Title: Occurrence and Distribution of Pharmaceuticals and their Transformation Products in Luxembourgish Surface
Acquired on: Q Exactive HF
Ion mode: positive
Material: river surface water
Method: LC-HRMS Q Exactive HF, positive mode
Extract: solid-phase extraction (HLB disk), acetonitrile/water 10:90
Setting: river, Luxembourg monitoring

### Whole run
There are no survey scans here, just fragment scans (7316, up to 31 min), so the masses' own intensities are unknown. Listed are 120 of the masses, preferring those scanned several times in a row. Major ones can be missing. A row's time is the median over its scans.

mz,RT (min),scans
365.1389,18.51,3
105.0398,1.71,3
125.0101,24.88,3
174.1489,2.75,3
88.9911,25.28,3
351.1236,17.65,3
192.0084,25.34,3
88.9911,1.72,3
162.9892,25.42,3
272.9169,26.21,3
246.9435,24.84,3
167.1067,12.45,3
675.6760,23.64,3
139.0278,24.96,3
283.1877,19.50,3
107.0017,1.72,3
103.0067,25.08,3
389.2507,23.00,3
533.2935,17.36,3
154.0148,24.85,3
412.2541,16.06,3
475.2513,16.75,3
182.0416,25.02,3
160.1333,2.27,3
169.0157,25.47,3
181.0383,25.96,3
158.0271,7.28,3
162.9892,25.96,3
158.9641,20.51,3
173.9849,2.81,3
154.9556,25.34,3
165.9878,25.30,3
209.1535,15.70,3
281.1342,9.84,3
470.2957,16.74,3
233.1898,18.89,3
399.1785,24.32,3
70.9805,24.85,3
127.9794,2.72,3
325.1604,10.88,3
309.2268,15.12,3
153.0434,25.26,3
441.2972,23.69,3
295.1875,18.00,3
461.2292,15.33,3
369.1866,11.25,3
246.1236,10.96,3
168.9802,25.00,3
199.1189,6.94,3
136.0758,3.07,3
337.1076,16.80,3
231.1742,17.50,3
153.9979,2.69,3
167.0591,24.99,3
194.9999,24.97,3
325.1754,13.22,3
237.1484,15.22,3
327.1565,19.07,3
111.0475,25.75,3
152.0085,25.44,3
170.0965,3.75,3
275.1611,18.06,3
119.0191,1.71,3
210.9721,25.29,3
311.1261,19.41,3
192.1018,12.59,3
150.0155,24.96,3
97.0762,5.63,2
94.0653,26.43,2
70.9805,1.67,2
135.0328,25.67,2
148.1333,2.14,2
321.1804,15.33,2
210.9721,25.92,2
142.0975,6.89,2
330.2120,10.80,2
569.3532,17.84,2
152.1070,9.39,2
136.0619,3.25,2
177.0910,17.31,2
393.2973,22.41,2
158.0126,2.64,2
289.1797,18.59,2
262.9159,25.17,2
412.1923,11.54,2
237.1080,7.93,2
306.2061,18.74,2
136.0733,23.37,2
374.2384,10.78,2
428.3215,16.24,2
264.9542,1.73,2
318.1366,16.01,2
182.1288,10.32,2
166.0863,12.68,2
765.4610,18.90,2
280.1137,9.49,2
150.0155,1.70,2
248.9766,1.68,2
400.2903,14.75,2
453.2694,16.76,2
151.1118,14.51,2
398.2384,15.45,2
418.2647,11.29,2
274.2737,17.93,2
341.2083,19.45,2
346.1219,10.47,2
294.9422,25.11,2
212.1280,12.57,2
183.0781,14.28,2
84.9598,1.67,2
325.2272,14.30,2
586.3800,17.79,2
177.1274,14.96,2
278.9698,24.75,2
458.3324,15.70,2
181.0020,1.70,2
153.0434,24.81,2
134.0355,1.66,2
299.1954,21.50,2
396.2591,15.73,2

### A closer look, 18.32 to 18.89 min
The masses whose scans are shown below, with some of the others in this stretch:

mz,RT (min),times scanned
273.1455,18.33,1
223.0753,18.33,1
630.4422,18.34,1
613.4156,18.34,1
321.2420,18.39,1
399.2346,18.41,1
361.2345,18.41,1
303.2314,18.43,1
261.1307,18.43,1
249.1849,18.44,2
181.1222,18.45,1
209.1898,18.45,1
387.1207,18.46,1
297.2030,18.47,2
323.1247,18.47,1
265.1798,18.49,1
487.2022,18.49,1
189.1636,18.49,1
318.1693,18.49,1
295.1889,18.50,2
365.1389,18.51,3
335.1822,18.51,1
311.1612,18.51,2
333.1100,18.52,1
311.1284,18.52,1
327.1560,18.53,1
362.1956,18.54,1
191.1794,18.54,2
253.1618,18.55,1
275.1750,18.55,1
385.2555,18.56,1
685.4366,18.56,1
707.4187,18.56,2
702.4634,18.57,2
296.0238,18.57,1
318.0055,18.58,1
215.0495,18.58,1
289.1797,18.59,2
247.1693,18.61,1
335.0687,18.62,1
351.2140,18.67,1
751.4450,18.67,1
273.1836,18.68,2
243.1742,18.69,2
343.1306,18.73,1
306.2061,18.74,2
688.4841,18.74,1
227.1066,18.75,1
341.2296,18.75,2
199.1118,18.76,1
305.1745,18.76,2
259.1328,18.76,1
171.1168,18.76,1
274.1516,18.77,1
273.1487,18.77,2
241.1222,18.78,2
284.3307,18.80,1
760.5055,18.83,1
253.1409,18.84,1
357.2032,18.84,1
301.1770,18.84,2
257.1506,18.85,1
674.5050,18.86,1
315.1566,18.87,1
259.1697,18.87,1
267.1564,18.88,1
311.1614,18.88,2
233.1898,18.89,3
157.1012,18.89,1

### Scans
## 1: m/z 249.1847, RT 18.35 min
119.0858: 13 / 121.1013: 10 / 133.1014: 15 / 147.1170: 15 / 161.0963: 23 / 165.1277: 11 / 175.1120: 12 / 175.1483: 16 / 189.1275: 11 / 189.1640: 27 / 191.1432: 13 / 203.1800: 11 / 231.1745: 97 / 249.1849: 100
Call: C16H25O2+; most likely C16H24O2 as [M+H]+. No structure assigned. (p = 0.79).
Peaks:
- m/z 119.0858 C9H11+
- m/z 121.1013 C9H13+
- m/z 133.1014 C10H13+
- m/z 147.1170 C11H15+
- m/z 161.0963 C11H13O+ (loss of C5H12O)
- m/z 165.1277 C11H17O+ (loss of C5H8O)
- m/z 175.1120 C12H15O+ (loss of C4H10O)
- m/z 175.1483 C13H19+ (loss of C3H6O2)
- m/z 189.1275 C13H17O+ (loss of C3H8O)
- m/z 189.1640 C14H21+ (loss of C2H4O2)
- m/z 191.1432 C13H19O+ (loss of C3H6O)
- m/z 203.1800 C15H23+ (loss of CH2O2)
- m/z 231.1745 C16H23O+ (loss of H2O)
- m/z 249.1849 precursor

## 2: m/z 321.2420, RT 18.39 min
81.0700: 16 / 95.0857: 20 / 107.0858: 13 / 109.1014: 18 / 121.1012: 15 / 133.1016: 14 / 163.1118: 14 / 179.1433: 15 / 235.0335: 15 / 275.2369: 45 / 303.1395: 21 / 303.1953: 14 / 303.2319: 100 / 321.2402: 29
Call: [M+H]+ of C20H32O3; a weak lead is 12,15-Epoxy-13,14-dimethyloctadeca-12,14,16-trienoic acid, CC=Cc1oc(CCCCCCCCCCC(=O)O)c(C)c1C or something close to it. (p = 0.54).
Peaks:
- m/z 81.0700 C6H9+
- m/z 95.0857 C7H11+
- m/z 107.0858 C8H11+
- m/z 109.1014 C8H13+
- m/z 121.1012 C9H13+
- m/z 133.1016 C10H13+
- m/z 163.1118 C11H15O+
- m/z 179.1433 C12H19O+
- m/z 275.2369 C19H31O+ (loss of CH2O2)
- m/z 303.2319 C20H31O2+ (loss of H2O)
- m/z 321.2402 precursor

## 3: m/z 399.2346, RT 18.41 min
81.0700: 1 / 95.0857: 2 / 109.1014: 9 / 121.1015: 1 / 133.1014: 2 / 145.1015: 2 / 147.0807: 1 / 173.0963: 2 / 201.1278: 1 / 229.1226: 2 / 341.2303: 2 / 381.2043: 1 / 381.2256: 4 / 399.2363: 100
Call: Neutral losses: H2O to 381.2256. Candidate ion formulas, none certain: C25H35O2S+ 0.57; C19H36NaO7+ 0.15. If C25H35O2S+: fragment formulas: 381.2256 C25H33OS+, 341.2303 C23H33S+, 229.1226 C15H17O2+, 201.1278 C14H17O+, 173.0963 C12H13O+, 147.0807 C10H11O+, 145.1015 C11H13+, 133.1014 C10H13+, 121.1015 C9H13+, 109.1014 C8H13+, 95.0857 C7H11+, 81.0700 C6H9+. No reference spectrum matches.

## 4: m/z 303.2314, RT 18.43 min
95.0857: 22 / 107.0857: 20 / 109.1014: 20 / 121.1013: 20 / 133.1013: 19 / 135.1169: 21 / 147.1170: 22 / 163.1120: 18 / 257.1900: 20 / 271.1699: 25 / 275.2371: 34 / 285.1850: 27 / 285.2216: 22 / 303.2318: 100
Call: Appears at about the same time as scan 2, and the two masses fit one molecule, C20H32O3, as [M+H]+ there and [M+H-H2O]+ here. So this ion is probably C20H31O2+.
Peaks:
- m/z 95.0857 C7H11+
- m/z 107.0857 C8H11+
- m/z 109.1014 C8H13+
- m/z 121.1013 C9H13+
- m/z 133.1013 C10H13+
- m/z 135.1169 C10H15+
- m/z 147.1170 C11H15+
- m/z 163.1120 C11H15O+
- m/z 257.1900 C18H25O+ (loss of C2H6O)
- m/z 275.2371 C19H31O+ (loss of CO)
- m/z 285.2216 C20H29O+ (loss of H2O)
- m/z 303.2318 precursor

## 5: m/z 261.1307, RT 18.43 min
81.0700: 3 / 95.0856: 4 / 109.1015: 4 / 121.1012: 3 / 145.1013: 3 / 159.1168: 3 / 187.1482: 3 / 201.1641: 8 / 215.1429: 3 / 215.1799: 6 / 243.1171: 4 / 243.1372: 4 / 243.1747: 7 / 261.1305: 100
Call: Small ions: 159.1168 C12H15+, 145.1013 C11H13+, 121.1012 C9H13+, 109.1015 C8H13+, 95.0856 C7H11+, 81.0700 C6H9+. No confident formula. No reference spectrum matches.

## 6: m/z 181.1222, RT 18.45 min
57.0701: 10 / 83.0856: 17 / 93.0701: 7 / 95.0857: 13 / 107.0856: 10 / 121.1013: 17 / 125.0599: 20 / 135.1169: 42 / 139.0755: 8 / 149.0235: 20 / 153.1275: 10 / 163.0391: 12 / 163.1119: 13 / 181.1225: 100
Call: C11H17O2+; most likely C11H16O2 as [M+H]+. No structure assigned. (p = 0.97).
Peaks:
- m/z 57.0701 C4H9+
- m/z 83.0856 C6H11+ (loss of C5H6O2)
- m/z 93.0701 C7H9+ (loss of C4H8O2)
- m/z 95.0857 C7H11+ (loss of C4H6O2)
- m/z 107.0856 C8H11+ (loss of C3H6O2)
- m/z 121.1013 C9H13+ (loss of C2H4O2)
- m/z 125.0599 C7H9O2+ (loss of C4H8)
- m/z 135.1169 C10H15+ (loss of CH2O2)
- m/z 139.0755 C8H11O2+ (loss of C3H6)
- m/z 153.1275 C10H17O+ (loss of CO)
- m/z 163.1119 C11H15O+ (loss of H2O)
- m/z 181.1225 precursor

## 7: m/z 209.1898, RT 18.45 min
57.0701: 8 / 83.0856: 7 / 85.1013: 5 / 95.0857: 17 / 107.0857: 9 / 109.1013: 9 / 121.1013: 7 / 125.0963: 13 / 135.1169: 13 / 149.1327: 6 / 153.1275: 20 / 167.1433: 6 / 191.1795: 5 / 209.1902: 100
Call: The ion is C14H25O+. (p = 1.00).
Peaks:
- m/z 57.0701 C4H9+
- m/z 83.0856 C6H11+
- m/z 85.1013 C6H13+
- m/z 95.0857 C7H11+
- m/z 107.0857 C8H11+
- m/z 109.1013 C8H13+
- m/z 121.1013 C9H13+ (loss of C5H12O)
- m/z 125.0963 C8H13O+ (loss of C6H12)
- m/z 135.1169 C10H15+ (loss of C4H10O)
- m/z 149.1327 C11H17+ (loss of C3H8O)
- m/z 153.1275 C10H17O+ (loss of C4H8)
- m/z 167.1433 C11H19O+ (loss of C3H6)
- m/z 191.1795 C14H23+ (loss of H2O)
- m/z 209.1902 precursor

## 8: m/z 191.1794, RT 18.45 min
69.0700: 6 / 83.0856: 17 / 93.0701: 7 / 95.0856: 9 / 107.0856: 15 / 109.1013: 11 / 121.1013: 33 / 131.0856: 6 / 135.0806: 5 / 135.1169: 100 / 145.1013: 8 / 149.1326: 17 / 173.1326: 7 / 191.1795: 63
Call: The ion is C14H23+. (p = 1.00).
Ranked candidates for C14H24O [M+H-H2O]+:
- C=C(C)CC1(O)C2(C)CCC(C2)C1(C)C: 7%
- 2-methyl-4-(2,6,6-trimethylcyclohexen-1-yl)but-3-en-2-ol, CC1=C(C=CC(C)(C)O)C(C)(C)CCC1: 4%
- none of these: 89%
Peaks:
- m/z 69.0700 C5H9+
- m/z 83.0856 C6H11+
- m/z 93.0701 C7H9+ (loss of C7H14)
- m/z 95.0856 C7H11+ (loss of C7H12)
- m/z 107.0856 C8H11+ (loss of C6H12)
- m/z 109.1013 C8H13+ (loss of C6H10)
- m/z 121.1013 C9H13+ (loss of C5H10)
- m/z 135.1169 C10H15+ (loss of C4H8)
- m/z 149.1326 C11H17+ (loss of C3H6)
- m/z 191.1795 precursor

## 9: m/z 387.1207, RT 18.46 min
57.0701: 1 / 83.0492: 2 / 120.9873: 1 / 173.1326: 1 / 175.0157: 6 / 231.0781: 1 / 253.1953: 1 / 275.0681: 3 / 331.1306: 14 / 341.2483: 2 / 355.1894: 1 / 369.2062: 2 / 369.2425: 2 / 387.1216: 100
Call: Ion formula probably C22H20NaO5+. (p = 0.59).
Peaks:
- m/z 57.0701 C4H9+
- m/z 83.0492 C5H7O+
- m/z 231.0781 C15H12NaO+
- m/z 275.0681 C16H12NaO3+
- m/z 331.1306 C20H20NaO3+ (loss of C2O2)
- m/z 387.1216 precursor

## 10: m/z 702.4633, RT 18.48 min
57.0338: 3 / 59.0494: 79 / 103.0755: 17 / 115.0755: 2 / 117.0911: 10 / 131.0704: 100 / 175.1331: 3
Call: C33H68NO14+; most likely C33H64O14 as [M+NH4]+. No structure assigned. (p = 0.91). Likely class: Carboxylic acids and derivatives.
Peaks:
- m/z 59.0494 C3H7O+
- m/z 103.0755 C5H11O2+
- m/z 117.0911 C6H13O2+
- m/z 131.0704 C6H11O3+

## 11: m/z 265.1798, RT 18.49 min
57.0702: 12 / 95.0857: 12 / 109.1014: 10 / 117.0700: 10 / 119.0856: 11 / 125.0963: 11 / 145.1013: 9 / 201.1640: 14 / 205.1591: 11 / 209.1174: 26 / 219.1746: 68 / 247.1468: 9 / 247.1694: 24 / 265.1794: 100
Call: The ion is C16H25O3+. (p = 1.00).
Peaks:
- m/z 57.0702 C4H9+
- m/z 95.0857 C7H11+
- m/z 109.1014 C8H13+
- m/z 117.0700 C9H9+
- m/z 119.0856 C9H11+
- m/z 125.0963 C8H13O+
- m/z 145.1013 C11H13+
- m/z 201.1640 C15H21+ (loss of CH2O2 + H2O)
- m/z 205.1591 C14H21O+ (loss of C2H4O2)
- m/z 209.1174 C12H17O3+ (loss of C4H8)
- m/z 219.1746 C15H23O+ (loss of CH2O2)
- m/z 247.1694 C16H23O2+ (loss of H2O)
- m/z 265.1794 precursor

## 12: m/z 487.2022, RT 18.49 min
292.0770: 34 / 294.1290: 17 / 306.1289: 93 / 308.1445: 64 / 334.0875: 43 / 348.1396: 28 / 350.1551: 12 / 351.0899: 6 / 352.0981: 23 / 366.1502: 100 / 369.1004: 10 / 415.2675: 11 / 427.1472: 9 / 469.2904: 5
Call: Candidate ion formulas, none certain: C32H27N2O3+ 0.34. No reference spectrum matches.

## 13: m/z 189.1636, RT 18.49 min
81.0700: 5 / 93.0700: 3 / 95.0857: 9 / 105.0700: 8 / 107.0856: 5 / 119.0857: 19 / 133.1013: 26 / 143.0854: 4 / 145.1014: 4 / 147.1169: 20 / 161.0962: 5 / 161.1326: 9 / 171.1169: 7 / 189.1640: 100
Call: The ion is C14H21+. (p = 1.00).
Peaks:
- m/z 81.0700 C6H9+
- m/z 93.0700 C7H9+ (loss of C7H12)
- m/z 95.0857 C7H11+ (loss of C7H10)
- m/z 105.0700 C8H9+ (loss of C6H12)
- m/z 107.0856 C8H11+ (loss of C6H10)
- m/z 119.0857 C9H11+ (loss of C5H10)
- m/z 133.1013 C10H13+ (loss of C4H8)
- m/z 145.1014 C11H13+ (loss of C3H8)
- m/z 147.1169 C11H15+ (loss of C3H6)
- m/z 161.1326 C12H17+ (loss of C2H4)
- m/z 189.1640 precursor

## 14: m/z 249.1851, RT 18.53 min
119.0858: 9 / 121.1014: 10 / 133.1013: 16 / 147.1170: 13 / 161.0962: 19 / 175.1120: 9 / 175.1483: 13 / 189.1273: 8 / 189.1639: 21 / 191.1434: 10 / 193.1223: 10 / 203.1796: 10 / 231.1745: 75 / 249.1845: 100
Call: The ion is C16H25O2+. (p = 1.00).
Peaks:
- m/z 119.0858 C9H11+
- m/z 121.1014 C9H13+
- m/z 133.1013 C10H13+
- m/z 147.1170 C11H15+
- m/z 161.0962 C11H13O+ (loss of C5H12O)
- m/z 175.1120 C12H15O+ (loss of C4H10O)
- m/z 175.1483 C13H19+ (loss of C3H6O2)
- m/z 189.1273 C13H17O+ (loss of C3H8O)
- m/z 189.1639 C14H21+ (loss of C2H4O2)
- m/z 191.1434 C13H19O+ (loss of C3H6O)
- m/z 193.1223 C12H17O2+ (loss of C4H8)
- m/z 203.1796 C15H23+ (loss of CH2O2)
- m/z 231.1745 C16H23O+ (loss of H2O)
- m/z 249.1845 precursor

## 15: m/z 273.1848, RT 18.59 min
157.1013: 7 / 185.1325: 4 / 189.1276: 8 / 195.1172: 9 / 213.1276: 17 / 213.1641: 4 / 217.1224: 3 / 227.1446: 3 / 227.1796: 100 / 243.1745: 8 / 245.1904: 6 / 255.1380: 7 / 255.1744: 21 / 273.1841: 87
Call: The ion is C18H25O2+. (p = 1.00).
Peaks:
- m/z 157.1013 C12H13+
- m/z 185.1325 C14H17+ (loss of C4H8O2)
- m/z 189.1276 C13H17O+ (loss of C5H8O)
- m/z 195.1172 C15H15+
- m/z 213.1276 C15H17O+ (loss of C3H8O)
- m/z 213.1641 C16H21+ (loss of C2H4O2)
- m/z 227.1796 C17H23+ (loss of CH2O2)
- m/z 243.1745 C17H23O+ (loss of CH2O)
- m/z 245.1904 C17H25O+ (loss of CO)
- m/z 255.1744 C18H23O+ (loss of H2O)
- m/z 273.1841 precursor

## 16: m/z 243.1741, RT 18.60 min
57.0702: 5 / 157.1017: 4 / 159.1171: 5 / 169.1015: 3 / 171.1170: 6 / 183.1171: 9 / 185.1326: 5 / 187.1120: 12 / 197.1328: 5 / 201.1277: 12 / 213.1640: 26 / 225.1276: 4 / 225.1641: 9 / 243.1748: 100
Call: The ion is C17H23O+. (p = 1.00).
Peaks:
- m/z 57.0702 C4H9+
- m/z 157.1017 C12H13+ (loss of C5H10O)
- m/z 159.1171 C12H15+ (loss of C5H8O)
- m/z 169.1015 C13H13+ (loss of C4H10O)
- m/z 171.1170 C13H15+ (loss of C4H8O)
- m/z 183.1171 C14H15+ (loss of C3H8O)
- m/z 185.1326 C14H17+ (loss of C3H6O)
- m/z 187.1120 C13H15O+ (loss of C4H8)
- m/z 197.1328 C15H17+ (loss of C2H6O)
- m/z 201.1277 C14H17O+ (loss of C3H6)
- m/z 213.1640 C16H21+ (loss of CH2O)
- m/z 225.1641 C17H21+ (loss of H2O)
- m/z 243.1748 precursor

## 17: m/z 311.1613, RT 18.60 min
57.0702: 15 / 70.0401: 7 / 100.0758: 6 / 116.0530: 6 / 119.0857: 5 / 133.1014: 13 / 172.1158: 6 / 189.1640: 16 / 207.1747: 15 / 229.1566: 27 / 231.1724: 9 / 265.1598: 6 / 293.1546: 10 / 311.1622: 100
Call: The ion is C18H24NaO3+. Another ion of the same compound would help confirm this. (p = 0.97).
Peaks:
- m/z 57.0702 C4H9+
- m/z 119.0857 C9H11+
- m/z 133.1014 C10H13+
- m/z 189.1640 C14H21+
- m/z 207.1747 C14H23O+
- m/z 229.1566 C14H22NaO+ (loss of C4H2O2)
- m/z 311.1622 precursor

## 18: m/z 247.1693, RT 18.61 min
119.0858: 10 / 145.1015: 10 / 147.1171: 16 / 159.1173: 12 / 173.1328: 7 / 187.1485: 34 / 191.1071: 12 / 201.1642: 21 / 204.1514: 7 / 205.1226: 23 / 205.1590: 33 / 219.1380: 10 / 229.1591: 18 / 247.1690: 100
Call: The ion is C16H23O2+. (p = 0.99).
Peaks:
- m/z 119.0858 C9H11+
- m/z 145.1015 C11H13+
- m/z 147.1171 C11H15+
- m/z 159.1173 C12H15+ (loss of C4H8O2)
- m/z 173.1328 C13H17+ (loss of C3H6O2)
- m/z 187.1485 C14H19+ (loss of C2H4O2)
- m/z 191.1071 C12H15O2+ (loss of C4H8)
- m/z 201.1642 C15H21+ (loss of CH2O2)
- m/z 204.1514 C14H20O+•
- m/z 205.1226 C13H17O2+ (loss of C3H6)
- m/z 205.1590 C14H21O+ (loss of C2H2O)
- m/z 219.1380 C14H19O2+ (loss of C2H4)
- m/z 229.1591 C16H21O+ (loss of H2O)
- m/z 247.1690 precursor

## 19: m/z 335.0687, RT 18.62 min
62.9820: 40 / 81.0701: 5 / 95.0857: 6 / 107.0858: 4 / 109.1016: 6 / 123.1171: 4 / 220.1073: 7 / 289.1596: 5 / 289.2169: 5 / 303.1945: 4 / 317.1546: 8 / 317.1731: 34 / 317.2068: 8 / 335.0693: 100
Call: Small ions: 123.1171 C9H15+, 109.1016 C8H13+, 107.0858 C8H11+, 95.0857 C7H11+, 81.0701 C6H9+. No confident formula. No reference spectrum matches.

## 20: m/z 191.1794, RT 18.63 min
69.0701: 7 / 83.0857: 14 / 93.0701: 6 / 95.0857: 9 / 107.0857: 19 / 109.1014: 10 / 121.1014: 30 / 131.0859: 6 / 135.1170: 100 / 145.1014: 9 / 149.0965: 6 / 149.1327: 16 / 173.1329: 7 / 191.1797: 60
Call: The ion is C14H23+. (p = 1.00).
Ranked candidates for C14H24O [M+H-H2O]+:
- CC(C)=CC1(O)C2(C)CCC(C2)C1(C)C: 8%
- 2-methyl-4-(2,6,6-trimethylcyclohexen-1-yl)but-3-en-2-ol, CC1=C(C=CC(C)(C)O)C(C)(C)CCC1: 4%
- 1,2,3,3,5,6-hexamethylbicyclo[2.2.2]oct-5-en-2-ol, CC1=C(C)C2(C)CCC1C(C)(C)C2(C)O: 3%
- none of these: 85%
Peaks:
- m/z 69.0701 C5H9+
- m/z 83.0857 C6H11+
- m/z 93.0701 C7H9+ (loss of C7H14)
- m/z 95.0857 C7H11+ (loss of C7H12)
- m/z 107.0857 C8H11+ (loss of C6H12)
- m/z 109.1014 C8H13+ (loss of C6H10)
- m/z 121.1014 C9H13+ (loss of C5H10)
- m/z 135.1170 C10H15+ (loss of C4H8)
- m/z 149.1327 C11H17+ (loss of C3H6)
- m/z 191.1797 precursor

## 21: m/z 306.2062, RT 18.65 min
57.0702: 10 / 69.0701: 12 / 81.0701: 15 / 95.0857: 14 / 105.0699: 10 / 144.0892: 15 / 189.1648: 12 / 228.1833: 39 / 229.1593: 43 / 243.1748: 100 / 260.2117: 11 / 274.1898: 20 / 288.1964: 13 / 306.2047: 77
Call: The ion is C18H28NO3+. (p = 0.93).
Peaks:
- m/z 57.0702 C4H9+
- m/z 69.0701 C5H9+
- m/z 81.0701 C6H9+
- m/z 95.0857 C7H11+
- m/z 105.0699 C8H9+
- m/z 189.1648 C14H21+
- m/z 229.1593 C16H21O+ (loss of C2H7NO2)
- m/z 243.1748 C17H23O+ (loss of CH5NO2)
- m/z 288.1964 C18H26NO2+ (loss of H2O)
- m/z 306.2047 precursor

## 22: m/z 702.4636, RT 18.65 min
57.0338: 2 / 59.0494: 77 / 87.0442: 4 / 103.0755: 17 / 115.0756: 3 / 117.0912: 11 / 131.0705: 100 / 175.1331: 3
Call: C33H68NO14+; most likely C33H64O14 as [M+NH4]+. No structure assigned. (p = 0.91).
Peaks:
- m/z 59.0494 C3H7O+
- m/z 103.0755 C5H11O2+
- m/z 117.0912 C6H13O2+
- m/z 131.0705 C6H11O3+

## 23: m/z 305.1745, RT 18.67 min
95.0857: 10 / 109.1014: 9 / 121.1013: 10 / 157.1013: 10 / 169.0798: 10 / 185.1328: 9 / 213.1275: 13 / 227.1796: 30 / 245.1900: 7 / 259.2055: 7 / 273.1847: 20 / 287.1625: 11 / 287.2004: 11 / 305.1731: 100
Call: The ion is C18H25O4+. (p = 0.91).
Ranked candidates for C18H24O4 [M+H]+:
- C=C1CCC(C2CC(=O)OC2=O)C(=O)CCC2C1CC2(C)C: 35%
- COC(=O)C1C(C(=O)OC)C2C3CC(C4C5CCC(C5)C34)C12: 4%
- none of these: 61%
Peaks:
- m/z 95.0857 C7H11+
- m/z 109.1014 C8H13+
- m/z 121.1013 C9H13+
- m/z 157.1013 C12H13+
- m/z 185.1328 C14H17+
- m/z 213.1275 C15H17O+ (loss of C3H8O3)
- m/z 227.1796 C17H23+ (loss of CH2O4)
- m/z 305.1731 precursor

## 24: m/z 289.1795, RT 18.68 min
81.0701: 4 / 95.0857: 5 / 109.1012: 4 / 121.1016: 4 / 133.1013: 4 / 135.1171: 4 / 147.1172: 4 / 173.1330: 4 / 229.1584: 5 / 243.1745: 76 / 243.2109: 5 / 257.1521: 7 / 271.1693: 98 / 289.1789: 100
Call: C18H25O3+; most likely C18H24O3 as [M+H]+. No structure assigned. (p = 0.92).
Peaks:
- m/z 81.0701 C6H9+
- m/z 95.0857 C7H11+
- m/z 109.1012 C8H13+
- m/z 133.1013 C10H13+
- m/z 135.1171 C10H15+
- m/z 147.1172 C11H15+
- m/z 173.1330 C13H17+
- m/z 229.1584 C16H21O+ (loss of C2H4O2)
- m/z 243.1745 C17H23O+ (loss of CH2O2)
- m/z 271.1693 C18H23O2+ (loss of H2O)
- m/z 289.1789 precursor

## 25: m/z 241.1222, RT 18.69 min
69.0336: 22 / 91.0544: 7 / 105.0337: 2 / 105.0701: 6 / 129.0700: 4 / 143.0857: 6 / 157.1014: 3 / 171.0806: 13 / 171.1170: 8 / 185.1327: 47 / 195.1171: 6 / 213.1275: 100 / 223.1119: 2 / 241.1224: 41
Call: The ion is C16H17O2+. (p = 1.00).
Peaks:
- m/z 69.0336 C4H5O+
- m/z 91.0544 C7H7+
- m/z 105.0701 C8H9+
- m/z 129.0700 C10H9+
- m/z 143.0857 C11H11+ (loss of C5H6O2)
- m/z 171.0806 C12H11O+ (loss of C4H6O)
- m/z 171.1170 C13H15+ (loss of C3H2O2)
- m/z 185.1327 C14H17+ (loss of C2O2)
- m/z 195.1171 C15H15+ (loss of CH2O2)
- m/z 213.1275 C15H17O+ (loss of CO)
- m/z 241.1224 precursor

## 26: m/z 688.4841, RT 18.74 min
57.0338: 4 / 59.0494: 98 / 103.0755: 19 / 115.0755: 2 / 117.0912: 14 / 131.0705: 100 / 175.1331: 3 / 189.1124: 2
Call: C33H70NO13+; most likely C33H66O13 as [M+NH4]+. No structure assigned. (p = 0.96). Likely class: Organooxygen compounds.
Ranked candidates for C33H66O13 [M+NH4]+:
- CC(O)COC(C)COC(C)COC(C)COC(C)COC(C)COC(C)COC(C)COC(C)COC(C)COC(C)C(=O)O (in silico): 10%
- CC(O)COC(C)COC(C)COC(C)COC(C)COC(C)COC(C)COC(C)COC(C)COC(C)COCCC(=O)O: 8%
- none of these: 82%
Peaks:
- m/z 59.0494 C3H7O+
- m/z 103.0755 C5H11O2+
- m/z 117.0912 C6H13O2+
- m/z 131.0705 C6H11O3+

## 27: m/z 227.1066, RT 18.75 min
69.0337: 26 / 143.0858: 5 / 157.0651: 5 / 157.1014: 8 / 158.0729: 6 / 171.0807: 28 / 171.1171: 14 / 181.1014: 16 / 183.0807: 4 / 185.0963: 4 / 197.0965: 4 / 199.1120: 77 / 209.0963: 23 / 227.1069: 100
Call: The ion is C15H15O2+. (p = 1.00).
Peaks:
- m/z 69.0337 C4H5O+
- m/z 143.0858 C11H11+ (loss of C4H4O2)
- m/z 157.0651 C11H9O+ (loss of C4H6O)
- m/z 157.1014 C12H13+ (loss of C3H2O2)
- m/z 171.0807 C12H11O+ (loss of C3H4O)
- m/z 171.1171 C13H15+ (loss of C2O2)
- m/z 181.1014 C14H13+ (loss of CH2O2)
- m/z 183.0807 C13H11O+ (loss of C2H4O)
- m/z 185.0963 C13H13O+ (loss of C2H2O)
- m/z 197.0965 C14H13O+ (loss of CH2O)
- m/z 199.1120 C14H15O+ (loss of CO)
- m/z 209.0963 C15H13O+ (loss of H2O)
- m/z 227.1069 precursor

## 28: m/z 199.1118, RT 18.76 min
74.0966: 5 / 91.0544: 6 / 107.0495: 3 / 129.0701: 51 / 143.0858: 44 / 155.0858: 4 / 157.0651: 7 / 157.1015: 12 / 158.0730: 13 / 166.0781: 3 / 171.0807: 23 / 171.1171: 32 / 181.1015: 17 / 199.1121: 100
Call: The ion is C14H15O+. (p = 1.00).
Peaks:
- m/z 91.0544 C7H7+
- m/z 107.0495 C7H7O+ (loss of C7H8)
- m/z 129.0701 C10H9+ (loss of C4H6O)
- m/z 143.0858 C11H11+ (loss of C3H4O)
- m/z 155.0858 C12H11+ (loss of C2H4O)
- m/z 157.0651 C11H9O+ (loss of C3H6)
- m/z 157.1015 C12H13+ (loss of C2H2O)
- m/z 158.0730 C11H10O+•
- m/z 171.0807 C12H11O+ (loss of C2H4)
- m/z 171.1171 C13H15+ (loss of CO)
- m/z 181.1015 C14H13+ (loss of H2O)
- m/z 199.1121 precursor

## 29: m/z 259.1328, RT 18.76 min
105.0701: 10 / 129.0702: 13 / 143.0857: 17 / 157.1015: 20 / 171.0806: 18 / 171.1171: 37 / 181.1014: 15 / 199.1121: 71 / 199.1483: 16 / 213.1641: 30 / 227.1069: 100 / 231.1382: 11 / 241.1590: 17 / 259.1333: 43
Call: The ion is C16H19O3+. (p = 1.00).
Peaks:
- m/z 105.0701 C8H9+
- m/z 129.0702 C10H9+
- m/z 143.0857 C11H11+
- m/z 157.1015 C12H13+
- m/z 171.0806 C12H11O+ (loss of C4H8O2)
- m/z 171.1171 C13H15+ (loss of C3H4O3)
- m/z 181.1014 C14H13+ (loss of C2H6O3)
- m/z 199.1121 C14H15O+ (loss of C2H4O2)
- m/z 227.1069 C15H15O2+ (loss of CH4O)
- m/z 231.1382 C15H19O2+ (loss of CO)
- m/z 259.1333 precursor

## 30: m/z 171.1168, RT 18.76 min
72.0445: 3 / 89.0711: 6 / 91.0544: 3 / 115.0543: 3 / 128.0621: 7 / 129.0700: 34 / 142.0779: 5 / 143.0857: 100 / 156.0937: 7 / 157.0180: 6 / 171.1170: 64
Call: The ion is C13H15+. (p = 0.99).
Peaks:
- m/z 129.0700 C10H9+ (loss of C3H6)
- m/z 143.0857 C11H11+ (loss of C2H4)
- m/z 171.1170 precursor

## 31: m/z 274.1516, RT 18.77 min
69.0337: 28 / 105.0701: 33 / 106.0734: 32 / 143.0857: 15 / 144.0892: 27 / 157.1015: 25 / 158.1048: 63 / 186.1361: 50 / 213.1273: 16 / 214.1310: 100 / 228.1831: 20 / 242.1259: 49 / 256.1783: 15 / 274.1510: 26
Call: Ion formula probably C17H21O3+. What was isolated is the M+1 isotope of that ion.

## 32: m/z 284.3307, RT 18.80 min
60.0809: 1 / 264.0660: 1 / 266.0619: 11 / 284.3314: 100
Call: Ion formula probably C19H42N+.

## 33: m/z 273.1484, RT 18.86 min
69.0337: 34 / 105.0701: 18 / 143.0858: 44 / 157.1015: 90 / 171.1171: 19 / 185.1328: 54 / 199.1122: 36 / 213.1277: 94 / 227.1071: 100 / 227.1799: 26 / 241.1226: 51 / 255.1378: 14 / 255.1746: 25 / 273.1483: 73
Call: The ion is C17H21O3+. (p = 0.99).
Peaks:
- m/z 69.0337 C4H5O+
- m/z 105.0701 C8H9+
- m/z 143.0858 C11H11+
- m/z 157.1015 C12H13+
- m/z 171.1171 C13H15+
- m/z 185.1328 C14H17+ (loss of C3H4O3)
- m/z 199.1122 C14H15O+ (loss of C3H6O2)
- m/z 213.1277 C15H17O+ (loss of C2H4O2)
- m/z 227.1071 C15H15O2+ (loss of C2H6O)
- m/z 241.1226 C16H17O2+ (loss of CH4O)
- m/z 255.1378 C17H19O2+ (loss of H2O)
- m/z 273.1483 precursor

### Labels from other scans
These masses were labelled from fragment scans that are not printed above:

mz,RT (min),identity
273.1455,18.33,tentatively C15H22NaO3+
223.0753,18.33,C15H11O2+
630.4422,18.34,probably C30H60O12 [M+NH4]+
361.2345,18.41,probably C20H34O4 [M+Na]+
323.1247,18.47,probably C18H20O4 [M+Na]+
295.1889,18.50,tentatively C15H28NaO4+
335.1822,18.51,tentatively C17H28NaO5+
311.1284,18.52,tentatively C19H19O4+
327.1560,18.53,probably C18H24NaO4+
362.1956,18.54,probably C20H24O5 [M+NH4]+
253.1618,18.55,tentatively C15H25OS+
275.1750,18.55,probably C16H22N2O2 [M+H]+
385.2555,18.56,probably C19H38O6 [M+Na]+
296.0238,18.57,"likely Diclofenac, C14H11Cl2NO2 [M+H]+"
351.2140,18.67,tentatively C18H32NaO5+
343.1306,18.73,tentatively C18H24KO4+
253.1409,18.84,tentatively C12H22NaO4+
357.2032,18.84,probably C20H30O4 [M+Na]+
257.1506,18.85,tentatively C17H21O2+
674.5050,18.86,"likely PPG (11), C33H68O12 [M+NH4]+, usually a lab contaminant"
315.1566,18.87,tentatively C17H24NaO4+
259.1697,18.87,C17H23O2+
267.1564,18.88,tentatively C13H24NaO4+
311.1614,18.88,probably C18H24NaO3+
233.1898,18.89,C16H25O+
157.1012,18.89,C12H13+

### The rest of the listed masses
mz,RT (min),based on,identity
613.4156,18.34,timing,probably [M+H]+ of the molecule that gives 630.4422 (C30H60O12)
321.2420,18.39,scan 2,"tentatively 12,15-Epoxy-13,14-dimethyloctadeca-12,14,16-trienoic acid or an isomer, C20H32O3 [M+H]+"
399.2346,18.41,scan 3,no label
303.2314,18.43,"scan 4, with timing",probably [M+H-H2O]+ of the molecule that gives 321.2420 (C20H32O3)
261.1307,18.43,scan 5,no label
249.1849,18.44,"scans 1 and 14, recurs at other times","probably C16H24O2 [M+H]+ (perhaps background, or a peak's tail)"
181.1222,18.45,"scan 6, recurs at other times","probably C11H16O2 [M+H]+ (perhaps background, or a peak's tail)"
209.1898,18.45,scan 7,C14H25O+
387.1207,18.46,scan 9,tentatively C22H20NaO5+
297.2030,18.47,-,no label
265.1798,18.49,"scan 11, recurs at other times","C16H25O3+ (perhaps background, or a peak's tail)"
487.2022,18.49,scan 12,no label
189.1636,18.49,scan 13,C14H21+
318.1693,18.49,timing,probably [M+NH4]+ of the molecule that gives 323.1247 (C18H20O4)
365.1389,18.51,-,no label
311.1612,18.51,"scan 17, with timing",probably [M+Na]+ of the molecule that gives 289.1797 (C18H24O3)
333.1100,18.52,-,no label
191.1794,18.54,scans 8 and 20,C14H23+
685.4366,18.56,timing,probably [M+H]+ of the molecule that gives 702.4634 (C33H64O14)
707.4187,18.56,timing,probably [M+Na]+ of the molecule that gives 702.4634 (C33H64O14)
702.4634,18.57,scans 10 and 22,probably C33H64O14 [M+NH4]+
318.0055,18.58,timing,probably [M+Na]+ of the molecule that gives 296.0238 (likely Diclofenac)
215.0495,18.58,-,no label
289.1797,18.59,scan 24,probably C18H24O3 [M+H]+
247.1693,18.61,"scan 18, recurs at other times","C16H23O2+ (perhaps background, or a peak's tail)"
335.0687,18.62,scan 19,no label
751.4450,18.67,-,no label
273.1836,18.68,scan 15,C18H25O2+
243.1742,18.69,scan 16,C17H23O+
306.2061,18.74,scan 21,C18H28NO3+
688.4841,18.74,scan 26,probably C33H66O13 [M+NH4]+
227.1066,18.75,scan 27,C15H15O2+
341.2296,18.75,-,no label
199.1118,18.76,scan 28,C14H15O+
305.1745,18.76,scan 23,C18H25O4+
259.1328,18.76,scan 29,C16H19O3+
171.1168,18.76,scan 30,C13H15+
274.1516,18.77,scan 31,perhaps an isotope peak of C17H21O3+
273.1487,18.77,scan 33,C17H21O3+
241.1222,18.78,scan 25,C16H17O2+
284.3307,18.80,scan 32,tentatively C19H42N+
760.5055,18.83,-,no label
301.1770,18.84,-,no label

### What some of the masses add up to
- At 18.34 min, 2 masses probably come from one molecule, C30H60O12: 630.4422 [M+NH4]+ and 613.4156 [M+H]+.
- At 18.39 min, 2 masses probably come from one molecule, tentatively 12,15-Epoxy-13,14-dimethyloctadeca-12,14,16-trienoic acid or an isomer (C20H32O3): 321.2420 [M+H]+ and 303.2314 [M+H-H2O]+.
- At 18.47 min, 2 masses probably come from one molecule, C18H20O4: 323.1247 [M+Na]+ and 318.1693 [M+NH4]+.
- At 18.57 min, 3 masses probably come from one molecule, C33H64O14: 702.4634 [M+NH4]+, 685.4366 [M+H]+ and 707.4187 [M+Na]+.
- At 18.57 min, 2 masses probably come from one molecule, likely Diclofenac (C14H11Cl2NO2): 296.0238 [M+H]+ and 318.0055 [M+Na]+.
- At 18.59 min, 2 masses probably come from one molecule, C18H24O3: 289.1797 [M+H]+ and 311.1612 [M+Na]+.